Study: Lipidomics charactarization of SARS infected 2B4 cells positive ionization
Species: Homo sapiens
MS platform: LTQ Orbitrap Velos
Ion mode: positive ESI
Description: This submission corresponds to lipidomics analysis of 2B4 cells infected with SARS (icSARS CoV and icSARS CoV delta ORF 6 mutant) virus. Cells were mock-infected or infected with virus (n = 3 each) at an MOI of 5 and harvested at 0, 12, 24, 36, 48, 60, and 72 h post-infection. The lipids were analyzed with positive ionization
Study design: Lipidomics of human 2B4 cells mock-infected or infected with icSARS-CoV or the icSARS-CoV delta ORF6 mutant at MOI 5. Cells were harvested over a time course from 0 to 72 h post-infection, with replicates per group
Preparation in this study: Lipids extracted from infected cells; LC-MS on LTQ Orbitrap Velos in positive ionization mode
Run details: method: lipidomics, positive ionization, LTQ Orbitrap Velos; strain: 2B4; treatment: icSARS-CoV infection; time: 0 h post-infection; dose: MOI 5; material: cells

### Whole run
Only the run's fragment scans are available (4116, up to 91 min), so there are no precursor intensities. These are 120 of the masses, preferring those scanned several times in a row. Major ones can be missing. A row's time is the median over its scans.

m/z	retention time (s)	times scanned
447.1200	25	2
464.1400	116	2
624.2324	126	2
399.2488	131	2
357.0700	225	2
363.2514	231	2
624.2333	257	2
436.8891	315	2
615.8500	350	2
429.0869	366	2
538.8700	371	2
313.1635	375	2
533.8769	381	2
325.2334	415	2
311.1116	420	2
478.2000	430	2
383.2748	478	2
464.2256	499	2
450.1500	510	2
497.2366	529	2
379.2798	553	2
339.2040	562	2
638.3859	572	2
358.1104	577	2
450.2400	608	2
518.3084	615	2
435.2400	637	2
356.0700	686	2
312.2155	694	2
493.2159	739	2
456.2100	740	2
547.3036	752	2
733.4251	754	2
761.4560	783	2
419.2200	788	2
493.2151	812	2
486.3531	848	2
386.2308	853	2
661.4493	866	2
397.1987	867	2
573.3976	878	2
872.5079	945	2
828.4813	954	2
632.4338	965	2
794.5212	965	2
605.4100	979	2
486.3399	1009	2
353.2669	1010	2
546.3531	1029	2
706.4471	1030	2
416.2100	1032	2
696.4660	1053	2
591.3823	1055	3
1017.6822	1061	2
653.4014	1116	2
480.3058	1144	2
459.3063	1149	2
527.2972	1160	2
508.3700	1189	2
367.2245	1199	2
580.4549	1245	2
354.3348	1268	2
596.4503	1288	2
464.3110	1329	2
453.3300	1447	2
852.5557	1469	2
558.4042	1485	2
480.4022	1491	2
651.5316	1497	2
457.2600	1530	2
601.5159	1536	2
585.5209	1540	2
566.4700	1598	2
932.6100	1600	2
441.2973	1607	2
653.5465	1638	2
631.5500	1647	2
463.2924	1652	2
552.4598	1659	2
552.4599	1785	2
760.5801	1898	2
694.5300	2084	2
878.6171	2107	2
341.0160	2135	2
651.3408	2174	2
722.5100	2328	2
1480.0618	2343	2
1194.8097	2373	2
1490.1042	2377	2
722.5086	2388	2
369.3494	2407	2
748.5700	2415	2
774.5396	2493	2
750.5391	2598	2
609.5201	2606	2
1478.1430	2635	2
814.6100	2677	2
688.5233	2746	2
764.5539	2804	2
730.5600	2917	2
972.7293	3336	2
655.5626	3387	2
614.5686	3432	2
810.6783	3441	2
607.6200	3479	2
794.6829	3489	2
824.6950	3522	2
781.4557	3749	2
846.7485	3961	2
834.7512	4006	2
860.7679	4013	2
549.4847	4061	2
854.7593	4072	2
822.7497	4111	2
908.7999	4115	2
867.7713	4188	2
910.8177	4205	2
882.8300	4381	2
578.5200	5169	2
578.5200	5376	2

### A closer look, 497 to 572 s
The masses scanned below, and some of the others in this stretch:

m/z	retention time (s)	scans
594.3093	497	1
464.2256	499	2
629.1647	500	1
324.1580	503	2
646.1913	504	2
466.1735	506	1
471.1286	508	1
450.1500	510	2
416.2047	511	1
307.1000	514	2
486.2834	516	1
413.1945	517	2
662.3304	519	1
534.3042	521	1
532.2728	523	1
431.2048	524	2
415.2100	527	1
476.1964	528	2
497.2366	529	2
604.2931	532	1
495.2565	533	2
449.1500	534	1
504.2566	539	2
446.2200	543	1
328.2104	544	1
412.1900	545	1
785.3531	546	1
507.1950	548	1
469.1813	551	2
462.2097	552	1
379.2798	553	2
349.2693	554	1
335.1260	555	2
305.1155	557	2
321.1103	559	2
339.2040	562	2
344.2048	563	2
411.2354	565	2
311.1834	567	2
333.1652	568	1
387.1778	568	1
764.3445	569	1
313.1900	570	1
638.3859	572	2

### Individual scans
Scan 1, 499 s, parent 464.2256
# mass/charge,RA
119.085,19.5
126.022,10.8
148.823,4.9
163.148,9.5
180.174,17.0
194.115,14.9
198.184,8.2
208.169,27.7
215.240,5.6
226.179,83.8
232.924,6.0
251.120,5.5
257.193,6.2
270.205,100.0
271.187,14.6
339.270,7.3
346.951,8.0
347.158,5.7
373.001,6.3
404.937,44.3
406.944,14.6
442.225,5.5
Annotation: Best ion formula, uncertain: C24H34NO8+. A better scan would help confirm this.
Fragment ions: m/z 119.085 C9H11+; m/z 163.148 C12H19+; m/z 180.174 C12H22N+; m/z 198.184 C12H24NO+; m/z 208.169 C13H22NO+; m/z 226.179 C13H24NO2+; m/z 270.205 C15H28NO3+

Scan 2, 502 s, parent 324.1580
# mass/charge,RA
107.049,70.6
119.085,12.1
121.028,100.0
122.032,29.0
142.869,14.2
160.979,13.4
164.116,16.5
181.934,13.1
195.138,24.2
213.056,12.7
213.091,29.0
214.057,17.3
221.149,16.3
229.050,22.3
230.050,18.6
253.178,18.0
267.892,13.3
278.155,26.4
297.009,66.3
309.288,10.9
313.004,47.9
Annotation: Best ion formula, uncertain: C20H22NO3+. A better scan would help confirm this.

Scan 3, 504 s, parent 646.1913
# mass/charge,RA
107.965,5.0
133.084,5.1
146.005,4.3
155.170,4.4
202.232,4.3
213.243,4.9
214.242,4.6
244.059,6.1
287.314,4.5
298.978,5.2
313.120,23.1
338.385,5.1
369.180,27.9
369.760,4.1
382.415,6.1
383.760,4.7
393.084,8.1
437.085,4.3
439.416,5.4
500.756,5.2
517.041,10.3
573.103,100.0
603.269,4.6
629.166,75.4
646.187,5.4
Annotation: Tentative formulas, best first: C31H36NO12S+ 0.66. If C31H36NO12S+: peaks explained: 629.166 C31H33O12S+, 573.103 C27H25O12S+, 517.041 C23H17O12S+, 437.085 C23H17O9+, 393.084 C15H21O10S+, 313.120 C22H17O2+, 244.059 C13H10NO4+, 133.084 C6H13O3+. Mass differences fit NH3 to 629.166.

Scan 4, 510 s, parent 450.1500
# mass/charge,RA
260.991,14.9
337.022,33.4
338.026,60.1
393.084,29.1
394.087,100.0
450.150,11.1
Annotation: Tentative formulas, best first: C21H28N3O4S2+ 0.12. Mass differences fit C4H8 to 394.087.

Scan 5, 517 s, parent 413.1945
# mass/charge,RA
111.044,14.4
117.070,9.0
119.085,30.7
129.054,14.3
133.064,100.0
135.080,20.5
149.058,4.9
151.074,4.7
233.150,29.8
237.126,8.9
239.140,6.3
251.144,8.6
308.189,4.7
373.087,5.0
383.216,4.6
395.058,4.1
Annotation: Fragments with one fitting formula: 129.054 C6H9O3+, 119.085 C9H11+, 117.070 C9H9+, 111.044 C6H7O2+.

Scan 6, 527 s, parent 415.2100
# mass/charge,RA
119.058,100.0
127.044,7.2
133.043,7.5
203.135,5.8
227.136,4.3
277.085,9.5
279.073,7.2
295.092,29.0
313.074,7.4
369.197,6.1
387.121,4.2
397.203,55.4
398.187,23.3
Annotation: Tentative formulas, best first: C22H28FN4O3+ 0.96. If right, neutral C22H27FN4O3, [M+H]+. If C22H28FN4O3+: peaks explained: 398.187 C22H25FN3O3+, 397.203 C22H26FN4O2+.

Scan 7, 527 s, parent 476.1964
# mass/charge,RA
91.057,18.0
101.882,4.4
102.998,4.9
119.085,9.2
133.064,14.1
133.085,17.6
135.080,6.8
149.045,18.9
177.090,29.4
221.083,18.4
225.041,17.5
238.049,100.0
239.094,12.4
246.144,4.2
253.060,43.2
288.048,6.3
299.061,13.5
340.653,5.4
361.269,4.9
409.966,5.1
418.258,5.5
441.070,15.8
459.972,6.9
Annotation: Fragments with one fitting formula: 135.080 C9H11O+, 119.085 C9H11+.

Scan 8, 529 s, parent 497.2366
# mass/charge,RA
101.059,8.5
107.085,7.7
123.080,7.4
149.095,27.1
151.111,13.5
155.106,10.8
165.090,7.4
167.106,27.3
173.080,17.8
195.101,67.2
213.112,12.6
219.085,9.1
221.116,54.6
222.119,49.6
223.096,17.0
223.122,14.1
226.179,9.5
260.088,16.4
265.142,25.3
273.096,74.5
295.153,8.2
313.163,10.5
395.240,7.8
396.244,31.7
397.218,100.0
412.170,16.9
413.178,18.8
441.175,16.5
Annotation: Mass differences fit C4H8 to 441.175. Fragments with one fitting formula: 151.111 C10H15O+, 149.095 C10H13O+, 123.080 C8H11O+, 107.085 C8H11+, 101.059 C5H9O2+.

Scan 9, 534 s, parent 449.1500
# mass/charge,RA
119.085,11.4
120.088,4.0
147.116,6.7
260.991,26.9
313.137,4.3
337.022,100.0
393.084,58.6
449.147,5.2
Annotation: Fragments with one fitting formula: 147.116 C11H15+, 119.085 C9H11+.

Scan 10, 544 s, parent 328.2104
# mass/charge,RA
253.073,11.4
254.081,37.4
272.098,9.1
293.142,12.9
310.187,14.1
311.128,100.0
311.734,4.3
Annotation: Best ion formula, uncertain: C17H30NO5+. A better scan would help confirm this. Much of the strong signal is not assigned to this ion.

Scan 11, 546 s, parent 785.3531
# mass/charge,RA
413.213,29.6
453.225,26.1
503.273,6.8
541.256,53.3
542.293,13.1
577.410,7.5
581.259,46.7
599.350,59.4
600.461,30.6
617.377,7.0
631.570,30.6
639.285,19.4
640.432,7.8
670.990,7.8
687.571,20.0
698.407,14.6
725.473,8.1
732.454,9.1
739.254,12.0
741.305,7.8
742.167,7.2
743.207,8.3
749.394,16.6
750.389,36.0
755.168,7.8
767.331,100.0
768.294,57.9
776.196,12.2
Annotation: Composition C36H58NaO17+; not identified further. A better scan would help confirm this.

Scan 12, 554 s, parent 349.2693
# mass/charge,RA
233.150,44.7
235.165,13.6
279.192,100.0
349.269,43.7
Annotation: Tentative formulas, best first: C20H38NaO3+ 0.22.

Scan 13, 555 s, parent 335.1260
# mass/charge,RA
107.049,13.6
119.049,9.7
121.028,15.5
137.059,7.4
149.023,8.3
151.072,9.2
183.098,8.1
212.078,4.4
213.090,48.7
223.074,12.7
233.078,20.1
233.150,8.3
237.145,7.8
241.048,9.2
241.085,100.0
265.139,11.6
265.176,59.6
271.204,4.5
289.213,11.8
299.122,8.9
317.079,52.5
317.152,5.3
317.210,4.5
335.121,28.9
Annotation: Best ion formula, uncertain: C21H19O4+.
Fragment ions: m/z 107.049 C7H7O+; m/z 119.049 C8H7O+; m/z 121.028 C7H5O2+; m/z 137.059 C8H9O2+; m/z 149.023 C8H5O3+; m/z 213.090 C14H13O2+; m/z 223.074 C15H11O2+; m/z 241.048 C14H9O4+ (loss of C7H10); m/z 241.085 C15H13O3+ (loss of C6H6O)

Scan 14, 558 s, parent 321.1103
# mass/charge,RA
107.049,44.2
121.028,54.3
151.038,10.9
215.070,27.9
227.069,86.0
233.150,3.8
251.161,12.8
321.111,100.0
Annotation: C20H17O4+; most likely C20H16O4 as [M+H]+. No structure assigned.
Fragment ions: m/z 107.049 C7H7O+; m/z 121.028 C7H5O2+; m/z 151.038 C8H7O3+; m/z 215.070 C13H11O3+; m/z 227.069 C14H11O3+ (loss of C6H6O); m/z 321.111 precursor

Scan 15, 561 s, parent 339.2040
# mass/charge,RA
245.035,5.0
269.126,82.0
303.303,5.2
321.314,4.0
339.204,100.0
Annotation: Best ion formula, uncertain: C21H27N2O2+.
Fragment ions: m/z 269.126 C16H17N2O2+ (loss of C5H10); m/z 339.204 precursor

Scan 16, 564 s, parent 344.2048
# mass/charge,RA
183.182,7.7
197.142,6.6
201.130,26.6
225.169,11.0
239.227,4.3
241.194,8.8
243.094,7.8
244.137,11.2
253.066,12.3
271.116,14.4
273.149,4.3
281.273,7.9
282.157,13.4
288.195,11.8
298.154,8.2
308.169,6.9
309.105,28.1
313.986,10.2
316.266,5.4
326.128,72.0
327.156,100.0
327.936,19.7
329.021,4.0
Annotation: Best ion formula, uncertain: C17H30NO6+. A better scan would help confirm this. Much of the strong signal is not assigned to this ion.

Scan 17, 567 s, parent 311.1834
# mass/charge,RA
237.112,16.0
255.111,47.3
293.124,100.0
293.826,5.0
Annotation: Best ion formula, uncertain: C17H27O5+. A better scan would help confirm this. Much of the strong signal is not assigned to this ion.

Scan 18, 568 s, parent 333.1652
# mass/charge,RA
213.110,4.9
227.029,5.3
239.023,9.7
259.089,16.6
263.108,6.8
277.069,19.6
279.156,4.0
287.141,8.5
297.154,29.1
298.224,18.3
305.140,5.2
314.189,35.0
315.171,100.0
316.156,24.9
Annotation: Best ion formula, uncertain: C17H26NaO5+. A better scan would help confirm this. Much of the strong signal is not assigned to this ion.

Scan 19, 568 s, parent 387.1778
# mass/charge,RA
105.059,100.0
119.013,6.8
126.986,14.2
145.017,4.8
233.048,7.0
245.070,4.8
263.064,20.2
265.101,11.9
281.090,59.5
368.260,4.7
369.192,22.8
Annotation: Best ion formula, uncertain: C22H27O6+. A better scan would help confirm this. Much of the strong signal is not assigned to this ion.

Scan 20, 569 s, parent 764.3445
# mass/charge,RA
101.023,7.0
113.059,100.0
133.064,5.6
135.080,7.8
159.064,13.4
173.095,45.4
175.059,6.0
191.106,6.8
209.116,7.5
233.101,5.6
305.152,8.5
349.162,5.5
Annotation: C38H54NO15+; most likely C38H50O15 as [M+NH4]+. No structure assigned.
Fragment ions: m/z 101.023 C4H5O3+; m/z 113.059 C6H9O2+; m/z 133.064 C9H9O+; m/z 135.080 C9H11O+; m/z 159.064 C7H11O4+; m/z 173.095 C12H13O+; m/z 175.059 C7H11O5+; m/z 191.106 C12H15O2+; m/z 209.116 C12H17O3+; m/z 233.101 C10H17O6+; m/z 305.152 C21H21O2+; m/z 349.162 C19H25O6+

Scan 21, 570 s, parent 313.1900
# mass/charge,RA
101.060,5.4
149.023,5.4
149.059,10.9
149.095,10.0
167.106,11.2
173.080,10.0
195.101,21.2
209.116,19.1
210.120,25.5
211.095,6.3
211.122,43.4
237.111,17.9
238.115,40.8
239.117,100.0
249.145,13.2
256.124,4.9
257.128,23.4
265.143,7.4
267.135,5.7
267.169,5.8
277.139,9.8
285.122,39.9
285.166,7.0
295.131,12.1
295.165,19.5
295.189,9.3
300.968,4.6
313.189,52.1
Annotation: Mass differences fit C4H8 to 257.128. Fragments with one fitting formula: 149.095 C10H13O+, 101.060 C5H9O2+.

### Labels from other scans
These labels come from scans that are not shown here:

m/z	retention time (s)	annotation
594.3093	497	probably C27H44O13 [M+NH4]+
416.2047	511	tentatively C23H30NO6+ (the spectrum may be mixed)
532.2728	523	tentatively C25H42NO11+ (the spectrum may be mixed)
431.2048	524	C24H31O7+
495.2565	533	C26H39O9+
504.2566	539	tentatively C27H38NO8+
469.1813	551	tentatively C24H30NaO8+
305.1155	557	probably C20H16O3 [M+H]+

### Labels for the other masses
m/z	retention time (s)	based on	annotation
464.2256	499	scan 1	tentatively C24H34NO8+
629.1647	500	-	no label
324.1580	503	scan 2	tentatively C20H22NO3+
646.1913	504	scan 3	no label
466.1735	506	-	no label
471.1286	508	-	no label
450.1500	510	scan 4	no label
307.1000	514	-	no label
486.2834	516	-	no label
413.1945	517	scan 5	no label
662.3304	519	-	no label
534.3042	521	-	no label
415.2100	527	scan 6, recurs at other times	no label (perhaps background, or a peak's tail)
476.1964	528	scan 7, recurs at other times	no label (perhaps background, or a peak's tail)
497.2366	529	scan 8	no label
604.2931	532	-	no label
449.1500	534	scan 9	no label
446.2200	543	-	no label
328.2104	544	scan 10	tentatively C17H30NO5+ (the spectrum may be mixed)
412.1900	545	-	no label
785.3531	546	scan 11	probably C36H58NaO17+
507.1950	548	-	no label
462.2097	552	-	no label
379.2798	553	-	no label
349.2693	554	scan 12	no label
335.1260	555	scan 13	tentatively C21H19O4+
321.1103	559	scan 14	probably C20H16O4 [M+H]+
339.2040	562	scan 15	tentatively C21H27N2O2+
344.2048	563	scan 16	tentatively C17H30NO6+ (the spectrum may be mixed)
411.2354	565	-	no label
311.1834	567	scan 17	tentatively C17H27O5+ (the spectrum may be mixed)
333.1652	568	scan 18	tentatively C17H26NaO5+ (the spectrum may be mixed)
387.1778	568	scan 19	tentatively C22H27O6+ (the spectrum may be mixed)
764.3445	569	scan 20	probably C38H50O15 [M+NH4]+
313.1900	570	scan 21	no label
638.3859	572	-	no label